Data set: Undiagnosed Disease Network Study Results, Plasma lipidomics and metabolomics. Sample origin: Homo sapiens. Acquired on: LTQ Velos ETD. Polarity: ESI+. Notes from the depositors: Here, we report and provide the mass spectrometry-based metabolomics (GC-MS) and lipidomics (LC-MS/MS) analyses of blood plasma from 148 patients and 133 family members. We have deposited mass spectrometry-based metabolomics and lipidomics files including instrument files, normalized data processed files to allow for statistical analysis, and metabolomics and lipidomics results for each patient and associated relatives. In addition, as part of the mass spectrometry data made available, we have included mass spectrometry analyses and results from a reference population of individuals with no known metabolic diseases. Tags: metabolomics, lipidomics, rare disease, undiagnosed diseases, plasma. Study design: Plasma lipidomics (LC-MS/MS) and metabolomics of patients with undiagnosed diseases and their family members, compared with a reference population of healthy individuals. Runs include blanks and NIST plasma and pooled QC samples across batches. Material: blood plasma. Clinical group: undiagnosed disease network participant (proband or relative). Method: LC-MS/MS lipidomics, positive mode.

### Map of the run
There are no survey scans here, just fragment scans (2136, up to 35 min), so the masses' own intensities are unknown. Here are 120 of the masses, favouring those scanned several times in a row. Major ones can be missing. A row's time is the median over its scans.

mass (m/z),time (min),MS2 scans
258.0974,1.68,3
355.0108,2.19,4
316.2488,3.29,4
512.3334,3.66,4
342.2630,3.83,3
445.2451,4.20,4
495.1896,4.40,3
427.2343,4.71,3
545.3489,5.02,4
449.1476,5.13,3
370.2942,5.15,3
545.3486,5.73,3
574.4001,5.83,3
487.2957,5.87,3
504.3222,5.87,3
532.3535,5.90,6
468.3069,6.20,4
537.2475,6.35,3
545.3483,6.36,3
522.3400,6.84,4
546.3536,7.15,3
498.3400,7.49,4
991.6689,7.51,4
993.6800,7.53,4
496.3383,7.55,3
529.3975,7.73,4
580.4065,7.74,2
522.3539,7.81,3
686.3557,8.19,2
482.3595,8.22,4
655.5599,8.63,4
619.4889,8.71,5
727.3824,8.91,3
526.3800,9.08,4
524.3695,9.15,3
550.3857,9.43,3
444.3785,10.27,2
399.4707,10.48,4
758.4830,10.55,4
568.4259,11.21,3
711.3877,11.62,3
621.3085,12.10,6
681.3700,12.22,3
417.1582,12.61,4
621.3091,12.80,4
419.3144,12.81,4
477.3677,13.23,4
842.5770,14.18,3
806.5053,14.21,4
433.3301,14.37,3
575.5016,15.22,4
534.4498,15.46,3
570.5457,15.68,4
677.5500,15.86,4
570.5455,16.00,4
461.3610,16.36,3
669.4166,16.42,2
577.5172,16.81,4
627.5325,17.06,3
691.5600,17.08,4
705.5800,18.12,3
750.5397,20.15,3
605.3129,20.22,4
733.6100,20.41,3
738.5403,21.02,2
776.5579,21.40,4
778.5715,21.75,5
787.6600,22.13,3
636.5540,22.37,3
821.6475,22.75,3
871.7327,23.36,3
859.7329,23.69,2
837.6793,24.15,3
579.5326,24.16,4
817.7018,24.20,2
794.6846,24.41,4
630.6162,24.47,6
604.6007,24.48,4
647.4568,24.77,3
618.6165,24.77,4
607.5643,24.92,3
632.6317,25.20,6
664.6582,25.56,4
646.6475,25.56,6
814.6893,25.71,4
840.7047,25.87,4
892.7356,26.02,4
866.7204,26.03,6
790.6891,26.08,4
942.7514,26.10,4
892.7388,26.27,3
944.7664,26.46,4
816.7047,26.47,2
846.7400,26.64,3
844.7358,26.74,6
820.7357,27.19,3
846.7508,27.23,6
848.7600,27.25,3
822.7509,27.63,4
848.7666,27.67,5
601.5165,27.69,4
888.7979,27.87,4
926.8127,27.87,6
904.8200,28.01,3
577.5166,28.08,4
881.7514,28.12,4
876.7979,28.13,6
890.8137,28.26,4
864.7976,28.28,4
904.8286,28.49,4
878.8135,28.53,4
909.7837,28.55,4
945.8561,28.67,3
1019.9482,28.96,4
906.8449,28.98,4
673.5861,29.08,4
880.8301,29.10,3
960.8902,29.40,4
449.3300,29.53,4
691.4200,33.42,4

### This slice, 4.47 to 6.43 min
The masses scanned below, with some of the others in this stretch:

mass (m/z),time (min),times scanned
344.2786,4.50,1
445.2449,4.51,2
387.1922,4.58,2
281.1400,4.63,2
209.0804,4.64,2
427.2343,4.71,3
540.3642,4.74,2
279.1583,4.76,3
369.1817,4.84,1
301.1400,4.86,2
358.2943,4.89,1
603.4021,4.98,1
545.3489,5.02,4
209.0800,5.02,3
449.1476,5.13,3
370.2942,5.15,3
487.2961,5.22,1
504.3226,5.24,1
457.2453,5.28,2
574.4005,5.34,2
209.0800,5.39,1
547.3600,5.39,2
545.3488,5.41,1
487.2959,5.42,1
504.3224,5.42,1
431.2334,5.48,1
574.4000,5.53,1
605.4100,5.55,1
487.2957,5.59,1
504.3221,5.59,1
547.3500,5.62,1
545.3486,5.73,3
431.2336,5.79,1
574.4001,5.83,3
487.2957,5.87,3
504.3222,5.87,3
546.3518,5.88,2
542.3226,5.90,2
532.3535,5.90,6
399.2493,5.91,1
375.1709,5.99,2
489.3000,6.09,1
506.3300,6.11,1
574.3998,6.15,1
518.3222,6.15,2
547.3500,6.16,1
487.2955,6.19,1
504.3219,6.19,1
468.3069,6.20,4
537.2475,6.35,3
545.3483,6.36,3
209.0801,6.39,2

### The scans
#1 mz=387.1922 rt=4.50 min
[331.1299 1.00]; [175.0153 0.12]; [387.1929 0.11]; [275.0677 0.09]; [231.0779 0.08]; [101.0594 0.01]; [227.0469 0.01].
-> Precursor loses C4H8 to 331.1299. Ranked ion formulas (unconfirmed): C19H32O6P+ 0.34. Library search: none.

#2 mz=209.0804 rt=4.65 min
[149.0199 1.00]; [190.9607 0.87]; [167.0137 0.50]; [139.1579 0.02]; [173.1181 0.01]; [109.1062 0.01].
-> Best ion formula, uncertain: C11H13O4+. This scan alone may not settle the call. Much of the strong signal is not assigned to this ion.

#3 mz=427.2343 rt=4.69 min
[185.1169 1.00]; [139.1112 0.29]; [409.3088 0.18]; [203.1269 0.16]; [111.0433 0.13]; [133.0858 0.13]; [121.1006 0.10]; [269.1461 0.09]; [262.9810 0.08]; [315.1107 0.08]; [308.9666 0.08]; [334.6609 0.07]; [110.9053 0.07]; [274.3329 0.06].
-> Small ions: 139.1112 C9H15O+, 133.0858 C6H13O3+, 121.1006 C9H13+. No confident formula. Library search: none.

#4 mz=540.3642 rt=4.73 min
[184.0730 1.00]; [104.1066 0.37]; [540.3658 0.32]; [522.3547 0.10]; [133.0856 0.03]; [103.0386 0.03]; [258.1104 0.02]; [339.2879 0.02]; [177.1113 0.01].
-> Ion C26H55NO8P+, likely [M+H]+ of C26H54NO8P; structure open. (p = 0.87). Likely class: Glycerophospholipids.
Peak assignments:
  104.1066 C5H14NO+
  184.0730 C5H15NO4P+
  522.3547 C26H53NO7P+ (H2O lost)
  540.3658 C26H55NO8P+ precursor

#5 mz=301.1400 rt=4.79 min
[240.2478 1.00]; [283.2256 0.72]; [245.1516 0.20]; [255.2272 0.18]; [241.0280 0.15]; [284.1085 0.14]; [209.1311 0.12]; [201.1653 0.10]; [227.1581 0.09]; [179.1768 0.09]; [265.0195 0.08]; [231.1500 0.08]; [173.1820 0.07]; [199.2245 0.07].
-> The ion is C16H22NaO4+. Another ion of the same compound would help confirm this.

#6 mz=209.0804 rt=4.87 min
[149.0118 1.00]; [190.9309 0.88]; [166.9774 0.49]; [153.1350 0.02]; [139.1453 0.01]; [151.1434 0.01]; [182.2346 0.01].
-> Best ion formula, uncertain: C11H13O4+. This scan alone may not settle the call. Much of the strong signal is not assigned to this ion.

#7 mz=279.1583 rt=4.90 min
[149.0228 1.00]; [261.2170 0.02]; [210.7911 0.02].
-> Ion C16H23O4+, likely [M+H]+ of C16H22O4; structure open. (p = 0.77). Likely class: Benzene and substituted derivatives.
Peak assignments:
  149.0228 C8H5O3+
Chance of each structure for C16H22O4 [M+H]+:
  Dibutyl phthalate, CCCCOC(=O)c1ccccc1C(=O)OCCCC (0.27)
  Diisobutyl phthalate, CC(C)COC(=O)c1ccccc1C(=O)OCC(C)C (0.07)
  Octyl hydrogen phthalate, CCCCCCCCOC(=O)c1ccccc1C(=O)O (0.06)
  something else (0.60)

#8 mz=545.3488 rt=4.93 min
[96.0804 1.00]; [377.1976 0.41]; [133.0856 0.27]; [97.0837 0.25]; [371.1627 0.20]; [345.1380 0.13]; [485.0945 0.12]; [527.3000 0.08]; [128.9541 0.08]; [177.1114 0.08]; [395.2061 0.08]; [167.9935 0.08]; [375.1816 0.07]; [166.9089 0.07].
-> Small ions: 133.0856 C6H13O3+, 96.0804 C6H10N+. No confident formula. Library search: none.

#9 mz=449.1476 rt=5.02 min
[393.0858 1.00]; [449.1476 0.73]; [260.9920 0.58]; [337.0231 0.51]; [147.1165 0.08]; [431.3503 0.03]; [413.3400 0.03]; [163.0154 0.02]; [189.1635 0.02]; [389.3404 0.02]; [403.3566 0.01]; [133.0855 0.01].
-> Precursor loses C4H8 to 393.0858. Small ions: 147.1165 C11H15+. Ranked ion formulas (unconfirmed): C19H31O8P2+ 0.36; C24H27NaO5P+ 0.15. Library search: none.

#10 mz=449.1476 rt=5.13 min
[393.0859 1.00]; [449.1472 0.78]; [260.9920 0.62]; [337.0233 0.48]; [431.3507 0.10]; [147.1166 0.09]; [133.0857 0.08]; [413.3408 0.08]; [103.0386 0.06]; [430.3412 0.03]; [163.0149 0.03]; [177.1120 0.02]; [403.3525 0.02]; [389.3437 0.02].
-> Precursor loses C4H8 to 393.0859. Small ions: 147.1166 C11H15+, 133.0857 C6H13O3+, 103.0386 C4H7O3+. Ranked ion formulas (unconfirmed): C20H25N4O6S+ 0.39; C19H31O8P2+ 0.34. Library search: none.

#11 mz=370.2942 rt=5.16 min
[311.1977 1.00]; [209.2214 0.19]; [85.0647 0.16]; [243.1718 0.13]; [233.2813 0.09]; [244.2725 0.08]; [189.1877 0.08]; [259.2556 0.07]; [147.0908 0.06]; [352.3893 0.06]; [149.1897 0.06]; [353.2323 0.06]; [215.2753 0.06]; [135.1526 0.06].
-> Best ion formula, uncertain: C21H40NO4+. Much of the strong signal is not assigned to this ion.

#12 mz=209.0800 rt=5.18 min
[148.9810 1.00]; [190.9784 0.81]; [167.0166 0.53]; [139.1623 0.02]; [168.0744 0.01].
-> Best ion formula, uncertain: C11H13O4+. Much of the strong signal is not assigned to this ion.

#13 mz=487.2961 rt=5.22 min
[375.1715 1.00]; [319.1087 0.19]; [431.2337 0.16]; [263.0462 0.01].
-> Tentatively CC(C)(C)c1cc2c(c(C(C)(C)C)c1)OP(=O)(O)Oc1c(cc(C(C)(C)C)cc1C(C)(C)C)C2 (C29H43O4P, [M+H]+). (p = 0.54). Likely class: Organic phosphoric acids and derivatives.
Peak assignments:
  319.1087 C17H20O4P+
  375.1715 C21H28O4P+
  431.2337 C25H36O4P+ (C4H8 lost)
Chance of each structure for C29H43O4P [M+H]+:
  CC(C)(C)c1cc2c(c(C(C)(C)C)c1)OP(=O)(O)Oc1c(cc(C(C)(C)C)cc1C(C)(C)C)C2 (0.54)
  CC(C)(C)c1ccc2c(C(C)(C)C)c1Cc1c(C(C)(C)C)ccc(c1C(C)(C)C)OP(=O)(O)O2 (0.04)
  COP1(=O)Oc2c(cc(C(C)(C)C)cc2C(C)(C)C)-c2cc(C(C)(C)C)cc(C(C)(C)C)c2O1 (0.04)
  CC(C)(C)c1cc2c(c(C(C)(C)C)c1)Cc1c(cc(C(C)(C)C)cc1C(C)(C)C)OP(=O)(O)O2 (0.04)
  something else (0.34)

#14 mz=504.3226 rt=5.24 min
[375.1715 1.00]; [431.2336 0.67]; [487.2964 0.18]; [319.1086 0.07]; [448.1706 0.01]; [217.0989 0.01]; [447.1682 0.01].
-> Appears at about the same time as scan 13, and the two masses fit one molecule, C29H43O4P, as [M+H]+ there and [M+NH4]+ here. So this ion is probably C29H47NO4P+.
Peak assignments:
  319.1086 C17H20O4P+
  375.1715 C21H28O4P+
  431.2336 C25H36O4P+ (C4H11N lost)
  487.2964 C29H44O4P+ (NH3 lost)
Chance of each structure for C29H43O4P [M+NH4]+:
  CC(C)(C)c1cc2c(c(C(C)(C)C)c1)OP(=O)(O)Oc1c(cc(C(C)(C)C)cc1C(C)(C)C)C2 (0.47)
  something else (0.53)

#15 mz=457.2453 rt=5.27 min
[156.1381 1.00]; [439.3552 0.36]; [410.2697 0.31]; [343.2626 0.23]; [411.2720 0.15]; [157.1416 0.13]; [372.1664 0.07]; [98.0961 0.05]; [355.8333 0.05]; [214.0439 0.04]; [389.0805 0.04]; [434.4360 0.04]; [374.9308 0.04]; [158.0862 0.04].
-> Small ions: 156.1381 C9H18NO+, 98.0961 C6H12N+. No confident formula. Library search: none.

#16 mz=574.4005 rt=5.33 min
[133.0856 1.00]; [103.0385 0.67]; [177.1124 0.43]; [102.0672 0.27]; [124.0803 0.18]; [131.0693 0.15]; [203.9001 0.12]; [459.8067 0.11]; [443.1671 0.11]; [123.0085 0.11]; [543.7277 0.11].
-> Small ions: 133.0856 C6H13O3+, 103.0385 C4H7O3+. No confident formula. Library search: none.

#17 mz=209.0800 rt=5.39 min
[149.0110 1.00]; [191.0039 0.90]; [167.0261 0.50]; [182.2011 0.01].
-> Best ion formula, uncertain: C11H13O4+. This scan alone may not settle the call. Much of the strong signal is not assigned to this ion.

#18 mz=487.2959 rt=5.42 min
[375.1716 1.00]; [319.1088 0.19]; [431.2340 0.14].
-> Tentatively CC(C)(C)c1cc2c(c(C(C)(C)C)c1)OP(=O)(O)Oc1c(cc(C(C)(C)C)cc1C(C)(C)C)C2 (C29H43O4P, [M+H]+). (p = 0.53). Likely class: Organic phosphoric acids and derivatives.
Peak assignments:
  319.1088 C17H20O4P+
  375.1716 C21H28O4P+
  431.2340 C25H36O4P+ (C4H8 lost)
Chance of each structure for C29H43O4P [M+H]+:
  CC(C)(C)c1cc2c(c(C(C)(C)C)c1)OP(=O)(O)Oc1c(cc(C(C)(C)C)cc1C(C)(C)C)C2 (0.53)
  CC(C)(C)c1ccc2c(C(C)(C)C)c1Cc1c(C(C)(C)C)ccc(c1C(C)(C)C)OP(=O)(O)O2 (0.04)
  COP1(=O)Oc2c(cc(C(C)(C)C)cc2C(C)(C)C)-c2cc(C(C)(C)C)cc(C(C)(C)C)c2O1 (0.04)
  CC(C)(C)c1cc2c(c(C(C)(C)C)c1)Cc1c(cc(C(C)(C)C)cc1C(C)(C)C)OP(=O)(O)O2 (0.04)
  something else (0.35)

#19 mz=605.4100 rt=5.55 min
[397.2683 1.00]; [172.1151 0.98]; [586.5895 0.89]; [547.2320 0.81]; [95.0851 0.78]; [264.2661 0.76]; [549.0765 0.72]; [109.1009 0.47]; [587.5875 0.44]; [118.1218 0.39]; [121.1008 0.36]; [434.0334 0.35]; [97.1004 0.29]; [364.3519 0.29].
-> Small ions: 121.1008 C9H13+, 118.1218 C6H16NO+, 109.1009 C8H13+, 97.1004 C7H13+, 95.0851 C7H11+. No confident formula. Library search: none.

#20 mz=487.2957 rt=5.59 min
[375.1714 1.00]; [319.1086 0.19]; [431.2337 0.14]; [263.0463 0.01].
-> Tentatively CC(C)(C)c1cc2c(c(C(C)(C)C)c1)OP(=O)(O)Oc1c(cc(C(C)(C)C)cc1C(C)(C)C)C2 (C29H43O4P, [M+H]+). (p = 0.54). Likely class: Organic phosphoric acids and derivatives.
Peak assignments:
  319.1086 C17H20O4P+
  375.1714 C21H28O4P+
  431.2337 C25H36O4P+ (C4H8 lost)
Chance of each structure for C29H43O4P [M+H]+:
  CC(C)(C)c1cc2c(c(C(C)(C)C)c1)OP(=O)(O)Oc1c(cc(C(C)(C)C)cc1C(C)(C)C)C2 (0.54)
  CC(C)(C)c1ccc2c(C(C)(C)C)c1Cc1c(C(C)(C)C)ccc(c1C(C)(C)C)OP(=O)(O)O2 (0.04)
  COP1(=O)Oc2c(cc(C(C)(C)C)cc2C(C)(C)C)-c2cc(C(C)(C)C)cc(C(C)(C)C)c2O1 (0.04)
  CC(C)(C)c1cc2c(c(C(C)(C)C)c1)Cc1c(cc(C(C)(C)C)cc1C(C)(C)C)OP(=O)(O)O2 (0.04)
  something else (0.34)

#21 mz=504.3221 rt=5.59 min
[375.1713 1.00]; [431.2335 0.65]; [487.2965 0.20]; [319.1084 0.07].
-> Appears at about the same time as scan 20, and the two masses fit one molecule, C29H43O4P, as [M+H]+ there and [M+NH4]+ here. That would make the ion C29H47NO4P+.
Peak assignments:
  319.1084 C17H20O4P+
  375.1713 C21H28O4P+
  431.2335 C25H36O4P+ (C4H11N lost)
  487.2965 C29H44O4P+ (NH3 lost)
Chance of each structure for C29H43O4P [M+NH4]+:
  CC(C)(C)c1cc2c(c(C(C)(C)C)c1)OP(=O)(O)Oc1c(cc(C(C)(C)C)cc1C(C)(C)C)C2 (0.47)
  something else (0.53)

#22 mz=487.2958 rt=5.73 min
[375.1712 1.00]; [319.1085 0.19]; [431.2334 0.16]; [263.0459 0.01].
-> Tentatively CC(C)(C)c1cc2c(c(C(C)(C)C)c1)OP(=O)(O)Oc1c(cc(C(C)(C)C)cc1C(C)(C)C)C2 (C29H43O4P, [M+H]+). (p = 0.54). Likely class: Organic phosphoric acids and derivatives.
Peak assignments:
  319.1085 C17H20O4P+
  375.1712 C21H28O4P+
  431.2334 C25H36O4P+ (C4H8 lost)
Chance of each structure for C29H43O4P [M+H]+:
  CC(C)(C)c1cc2c(c(C(C)(C)C)c1)OP(=O)(O)Oc1c(cc(C(C)(C)C)cc1C(C)(C)C)C2 (0.54)
  CC(C)(C)c1ccc2c(C(C)(C)C)c1Cc1c(C(C)(C)C)ccc(c1C(C)(C)C)OP(=O)(O)O2 (0.04)
  COP1(=O)Oc2c(cc(C(C)(C)C)cc2C(C)(C)C)-c2cc(C(C)(C)C)cc(C(C)(C)C)c2O1 (0.04)
  CC(C)(C)c1cc2c(c(C(C)(C)C)c1)Cc1c(cc(C(C)(C)C)cc1C(C)(C)C)OP(=O)(O)O2 (0.04)
  something else (0.34)

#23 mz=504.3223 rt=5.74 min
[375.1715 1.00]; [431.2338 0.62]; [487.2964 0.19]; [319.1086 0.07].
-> Comes out with scan 22, and together they fit one molecule, C29H43O4P, as [M+H]+ there and [M+NH4]+ here. So this ion is probably C29H47NO4P+.
Peak assignments:
  319.1086 C17H20O4P+
  375.1715 C21H28O4P+
  431.2338 C25H36O4P+ (C4H11N lost)
  487.2964 C29H44O4P+ (NH3 lost)
Chance of each structure for C29H43O4P [M+NH4]+:
  CC(C)(C)c1cc2c(c(C(C)(C)C)c1)OP(=O)(O)Oc1c(cc(C(C)(C)C)cc1C(C)(C)C)C2 (0.47)
  something else (0.53)

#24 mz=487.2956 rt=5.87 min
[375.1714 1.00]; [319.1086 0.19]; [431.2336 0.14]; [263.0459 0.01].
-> Tentatively CC(C)(C)c1cc2c(c(C(C)(C)C)c1)OP(=O)(O)Oc1c(cc(C(C)(C)C)cc1C(C)(C)C)C2 (C29H43O4P, [M+H]+). (p = 0.54). Likely class: Organic phosphoric acids and derivatives.
Peak assignments:
  319.1086 C17H20O4P+
  375.1714 C21H28O4P+
  431.2336 C25H36O4P+ (C4H8 lost)
Chance of each structure for C29H43O4P [M+H]+:
  CC(C)(C)c1cc2c(c(C(C)(C)C)c1)OP(=O)(O)Oc1c(cc(C(C)(C)C)cc1C(C)(C)C)C2 (0.54)
  CC(C)(C)c1ccc2c(C(C)(C)C)c1Cc1c(C(C)(C)C)ccc(c1C(C)(C)C)OP(=O)(O)O2 (0.04)
  COP1(=O)Oc2c(cc(C(C)(C)C)cc2C(C)(C)C)-c2cc(C(C)(C)C)cc(C(C)(C)C)c2O1 (0.04)
  CC(C)(C)c1cc2c(c(C(C)(C)C)c1)Cc1c(cc(C(C)(C)C)cc1C(C)(C)C)OP(=O)(O)O2 (0.04)
  something else (0.34)

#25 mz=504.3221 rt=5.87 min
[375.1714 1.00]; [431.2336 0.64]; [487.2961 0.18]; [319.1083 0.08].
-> Appears at about the same time as scan 22, and the two masses fit one molecule, C29H43O4P, as [M+H]+ there and [M+NH4]+ here. The ion is then C29H47NO4P+.
Peak assignments:
  319.1083 C17H20O4P+
  375.1714 C21H28O4P+
  431.2336 C25H36O4P+ (C4H11N lost)
  487.2961 C29H44O4P+ (NH3 lost)
Chance of each structure for C29H43O4P [M+NH4]+:
  CC(C)(C)c1cc2c(c(C(C)(C)C)c1)OP(=O)(O)Oc1c(cc(C(C)(C)C)cc1C(C)(C)C)C2 (0.47)
  something else (0.53)

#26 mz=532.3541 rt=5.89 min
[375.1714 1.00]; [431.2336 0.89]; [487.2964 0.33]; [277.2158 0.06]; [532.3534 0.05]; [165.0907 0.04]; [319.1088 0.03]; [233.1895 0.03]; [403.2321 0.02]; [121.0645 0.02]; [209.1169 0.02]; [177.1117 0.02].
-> Precursor loses C2H7N to 487.2964. Ranked ion formulas (unconfirmed): C31H51NO4P+ 0.11. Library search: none.

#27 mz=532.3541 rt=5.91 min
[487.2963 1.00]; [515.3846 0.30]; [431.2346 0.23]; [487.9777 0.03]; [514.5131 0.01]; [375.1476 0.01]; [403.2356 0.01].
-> Precursor loses C2H7N to 487.2963. Ranked ion formulas (unconfirmed): C31H51NO4P+ 0.60; C38H46NO+ 0.12. If right, neutral C31H50NO4P, [M+H]+. If C31H51NO4P+: assigned ions: 487.2963 C29H44O4P+, 431.2346 C25H36O4P+. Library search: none.

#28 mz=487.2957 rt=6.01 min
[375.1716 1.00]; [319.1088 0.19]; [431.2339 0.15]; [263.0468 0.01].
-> Tentatively CC(C)(C)c1cc2c(c(C(C)(C)C)c1)OP(=O)(O)Oc1c(cc(C(C)(C)C)cc1C(C)(C)C)C2 (C29H43O4P, [M+H]+). (p = 0.54). Likely class: Organic phosphoric acids and derivatives.
Peak assignments:
  319.1088 C17H20O4P+
  375.1716 C21H28O4P+
  431.2339 C25H36O4P+ (C4H8 lost)
Chance of each structure for C29H43O4P [M+H]+:
  CC(C)(C)c1cc2c(c(C(C)(C)C)c1)OP(=O)(O)Oc1c(cc(C(C)(C)C)cc1C(C)(C)C)C2 (0.54)
  CC(C)(C)c1ccc2c(C(C)(C)C)c1Cc1c(C(C)(C)C)ccc(c1C(C)(C)C)OP(=O)(O)O2 (0.04)
  COP1(=O)Oc2c(cc(C(C)(C)C)cc2C(C)(C)C)-c2cc(C(C)(C)C)cc(C(C)(C)C)c2O1 (0.04)
  CC(C)(C)c1cc2c(c(C(C)(C)C)c1)Cc1c(cc(C(C)(C)C)cc1C(C)(C)C)OP(=O)(O)O2 (0.04)
  something else (0.34)

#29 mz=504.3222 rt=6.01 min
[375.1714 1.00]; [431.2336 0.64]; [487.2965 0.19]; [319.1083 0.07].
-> This mass peaks at the same time as that of scan 22, and the two masses fit one molecule, C29H43O4P, as [M+H]+ there and [M+NH4]+ here. So this ion is probably C29H47NO4P+.
Peak assignments:
  319.1083 C17H20O4P+
  375.1714 C21H28O4P+
  431.2336 C25H36O4P+ (C4H11N lost)
  487.2965 C29H44O4P+ (NH3 lost)
Chance of each structure for C29H43O4P [M+NH4]+:
  CC(C)(C)c1cc2c(c(C(C)(C)C)c1)OP(=O)(O)Oc1c(cc(C(C)(C)C)cc1C(C)(C)C)C2 (0.47)
  something else (0.53)

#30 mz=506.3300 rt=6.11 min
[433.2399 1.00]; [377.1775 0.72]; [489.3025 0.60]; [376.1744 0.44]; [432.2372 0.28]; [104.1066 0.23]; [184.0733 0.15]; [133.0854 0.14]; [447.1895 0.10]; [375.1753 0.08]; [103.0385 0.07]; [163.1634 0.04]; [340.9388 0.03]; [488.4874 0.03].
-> Small ions: 133.0854 C6H13O3+, 104.1066 C5H14NO+, 103.0385 C4H7O3+. No confident formula. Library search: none.

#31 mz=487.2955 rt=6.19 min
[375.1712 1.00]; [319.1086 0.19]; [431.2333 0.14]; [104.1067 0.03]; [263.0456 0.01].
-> Tentatively CC(C)(C)c1cc2c(c(C(C)(C)C)c1)OP(=O)(O)Oc1c(cc(C(C)(C)C)cc1C(C)(C)C)C2 (C29H43O4P, [M+H]+). (p = 0.53). Likely class: Organic phosphoric acids and derivatives.
Peak assignments:
  319.1086 C17H20O4P+
  375.1712 C21H28O4P+
  431.2333 C25H36O4P+ (C4H8 lost)
Chance of each structure for C29H43O4P [M+H]+:
  CC(C)(C)c1cc2c(c(C(C)(C)C)c1)OP(=O)(O)Oc1c(cc(C(C)(C)C)cc1C(C)(C)C)C2 (0.53)
  CC(C)(C)c1ccc2c(C(C)(C)C)c1Cc1c(C(C)(C)C)ccc(c1C(C)(C)C)OP(=O)(O)O2 (0.04)
  COP1(=O)Oc2c(cc(C(C)(C)C)cc2C(C)(C)C)-c2cc(C(C)(C)C)cc(C(C)(C)C)c2O1 (0.04)
  CC(C)(C)c1cc2c(c(C(C)(C)C)c1)Cc1c(cc(C(C)(C)C)cc1C(C)(C)C)OP(=O)(O)O2 (0.04)
  something else (0.35)

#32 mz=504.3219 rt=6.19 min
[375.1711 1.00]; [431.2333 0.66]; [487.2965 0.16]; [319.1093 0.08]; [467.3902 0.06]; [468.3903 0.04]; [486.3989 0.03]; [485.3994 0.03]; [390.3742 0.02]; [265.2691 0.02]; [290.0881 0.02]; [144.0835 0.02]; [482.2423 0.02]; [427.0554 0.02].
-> Comes out with scan 31, and together they fit one molecule, C29H43O4P, as [M+H]+ there and [M+NH4]+ here. The ion is then C29H47NO4P+.
Peak assignments:
  319.1093 C17H20O4P+
  375.1711 C21H28O4P+
  431.2333 C25H36O4P+ (C4H11N lost)
  487.2965 C29H44O4P+ (NH3 lost)
Chance of each structure for C29H43O4P [M+NH4]+:
  CC(C)(C)c1cc2c(c(C(C)(C)C)c1)OP(=O)(O)Oc1c(cc(C(C)(C)C)cc1C(C)(C)C)C2 (0.47)
  something else (0.53)

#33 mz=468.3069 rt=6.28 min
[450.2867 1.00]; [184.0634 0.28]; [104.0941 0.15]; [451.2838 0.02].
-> The ion is C22H47NO7P+. This scan alone may not settle the call. Much of the strong signal is not assigned to this ion.

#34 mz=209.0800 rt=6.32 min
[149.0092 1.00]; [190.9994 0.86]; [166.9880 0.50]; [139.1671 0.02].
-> Best ion formula, uncertain: C11H13O4+. This scan alone may not settle the call. Much of the strong signal is not assigned to this ion.

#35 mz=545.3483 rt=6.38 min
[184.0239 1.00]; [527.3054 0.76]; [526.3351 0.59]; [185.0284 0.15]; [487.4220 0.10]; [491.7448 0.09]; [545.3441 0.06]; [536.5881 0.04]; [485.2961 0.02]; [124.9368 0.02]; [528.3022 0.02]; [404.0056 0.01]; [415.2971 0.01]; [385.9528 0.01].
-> Best ion formula, uncertain: C31H50N2O4P+. Another ion of the same compound would help confirm this. Much of the strong signal is not assigned to this ion.

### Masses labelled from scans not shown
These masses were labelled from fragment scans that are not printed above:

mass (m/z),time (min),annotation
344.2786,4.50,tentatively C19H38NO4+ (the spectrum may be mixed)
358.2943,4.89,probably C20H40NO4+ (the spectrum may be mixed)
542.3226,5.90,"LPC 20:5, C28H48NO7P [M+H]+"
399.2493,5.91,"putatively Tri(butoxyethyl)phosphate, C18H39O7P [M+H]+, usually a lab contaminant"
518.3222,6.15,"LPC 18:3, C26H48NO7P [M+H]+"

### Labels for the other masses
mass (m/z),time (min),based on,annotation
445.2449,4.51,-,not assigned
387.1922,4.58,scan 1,not assigned
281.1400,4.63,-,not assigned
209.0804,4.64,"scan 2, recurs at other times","tentatively C11H13O4+ (the spectrum may be mixed) (perhaps background, or a peak's tail)"
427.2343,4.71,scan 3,not assigned
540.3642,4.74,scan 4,probably C26H54NO8P [M+H]+
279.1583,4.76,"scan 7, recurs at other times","probably C16H22O4 [M+H]+ (perhaps background, or a peak's tail)"
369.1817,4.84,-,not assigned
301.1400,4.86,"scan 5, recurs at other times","probably C16H22NaO4+ (perhaps background, or a peak's tail)"
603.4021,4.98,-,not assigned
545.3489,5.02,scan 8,not assigned
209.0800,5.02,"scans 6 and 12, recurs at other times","tentatively C11H13O4+ (the spectrum may be mixed) (perhaps background, or a peak's tail)"
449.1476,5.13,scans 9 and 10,not assigned
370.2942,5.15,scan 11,tentatively C21H40NO4+ (the spectrum may be mixed)
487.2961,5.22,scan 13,"tentatively CC(C)(C)c1cc2c(c(C(C)(C)C)c1)OP(=O)(O)Oc1c(cc(C(C)(C)C)cc1C(C)(C)C)C2, C29H43O4P [M+H]+, usually a lab contaminant"
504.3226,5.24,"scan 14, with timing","probably [M+NH4]+ of the molecule that gives 487.2961 (C29H43O4P), usually a lab contaminant"
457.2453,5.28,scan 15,not assigned
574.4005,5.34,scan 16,not assigned
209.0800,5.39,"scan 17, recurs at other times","tentatively C11H13O4+ (the spectrum may be mixed) (perhaps background, or a peak's tail)"
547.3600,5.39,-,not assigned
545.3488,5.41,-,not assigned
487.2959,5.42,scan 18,"tentatively CC(C)(C)c1cc2c(c(C(C)(C)C)c1)OP(=O)(O)Oc1c(cc(C(C)(C)C)cc1C(C)(C)C)C2, C29H43O4P [M+H]+, usually a lab contaminant"
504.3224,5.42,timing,"probably [M+NH4]+ of the molecule that gives 487.2959 (C29H43O4P), usually a lab contaminant"
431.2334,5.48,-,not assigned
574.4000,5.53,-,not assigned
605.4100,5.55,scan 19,not assigned
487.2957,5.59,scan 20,"tentatively CC(C)(C)c1cc2c(c(C(C)(C)C)c1)OP(=O)(O)Oc1c(cc(C(C)(C)C)cc1C(C)(C)C)C2, C29H43O4P [M+H]+, usually a lab contaminant"
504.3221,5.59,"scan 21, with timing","probably [M+NH4]+ of the molecule that gives 487.2957 (C29H43O4P), usually a lab contaminant"
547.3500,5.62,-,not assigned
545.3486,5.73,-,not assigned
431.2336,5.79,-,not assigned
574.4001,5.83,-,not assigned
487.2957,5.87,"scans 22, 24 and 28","tentatively CC(C)(C)c1cc2c(c(C(C)(C)C)c1)OP(=O)(O)Oc1c(cc(C(C)(C)C)cc1C(C)(C)C)C2, C29H43O4P [M+H]+, usually a lab contaminant"
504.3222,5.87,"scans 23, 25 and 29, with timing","probably [M+NH4]+ of the molecule that gives 487.2957 (C29H43O4P), usually a lab contaminant"
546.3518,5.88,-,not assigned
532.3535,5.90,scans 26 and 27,not assigned
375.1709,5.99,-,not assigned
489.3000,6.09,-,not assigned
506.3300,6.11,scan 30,not assigned
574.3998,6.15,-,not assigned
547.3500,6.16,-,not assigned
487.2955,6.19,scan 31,"tentatively CC(C)(C)c1cc2c(c(C(C)(C)C)c1)OP(=O)(O)Oc1c(cc(C(C)(C)C)cc1C(C)(C)C)C2, C29H43O4P [M+H]+, usually a lab contaminant"
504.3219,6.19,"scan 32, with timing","probably [M+NH4]+ of the molecule that gives 487.2955 (C29H43O4P), usually a lab contaminant"
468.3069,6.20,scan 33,probably C22H47NO7P+ (the spectrum may be mixed)
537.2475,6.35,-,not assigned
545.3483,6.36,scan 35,tentatively C31H50N2O4P+ (the spectrum may be mixed)
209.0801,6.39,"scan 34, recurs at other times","tentatively C11H13O4+ (the spectrum may be mixed) (perhaps background, or a peak's tail)"

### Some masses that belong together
- At 5.22 min, 2 masses probably come from one molecule, tentatively CC(C)(C)c1cc2c(c(C(C)(C)C)c1)OP(=O)(O)Oc1c(cc(C(C)(C)C)cc1C(C)(C)C)C2 (C29H43O4P), usually a lab contaminant: 487.2961 [M+H]+ and 504.3226 [M+NH4]+.
- At 5.42 min, 2 masses probably come from one molecule, tentatively CC(C)(C)c1cc2c(c(C(C)(C)C)c1)OP(=O)(O)Oc1c(cc(C(C)(C)C)cc1C(C)(C)C)C2 (C29H43O4P), usually a lab contaminant: 487.2959 [M+H]+ and 504.3224 [M+NH4]+.
- At 5.59 min, 2 masses probably come from one molecule, tentatively CC(C)(C)c1cc2c(c(C(C)(C)C)c1)OP(=O)(O)Oc1c(cc(C(C)(C)C)cc1C(C)(C)C)C2 (C29H43O4P), usually a lab contaminant: 487.2957 [M+H]+ and 504.3221 [M+NH4]+.
- At 5.87 min, 2 masses probably come from one molecule, tentatively CC(C)(C)c1cc2c(c(C(C)(C)C)c1)OP(=O)(O)Oc1c(cc(C(C)(C)C)cc1C(C)(C)C)C2 (C29H43O4P), usually a lab contaminant: 487.2957 [M+H]+ and 504.3222 [M+NH4]+.
- At 6.19 min, 2 masses probably come from one molecule, tentatively CC(C)(C)c1cc2c(c(C(C)(C)C)c1)OP(=O)(O)Oc1c(cc(C(C)(C)C)cc1C(C)(C)C)C2 (C29H43O4P), usually a lab contaminant: 487.2955 [M+H]+ and 504.3219 [M+NH4]+.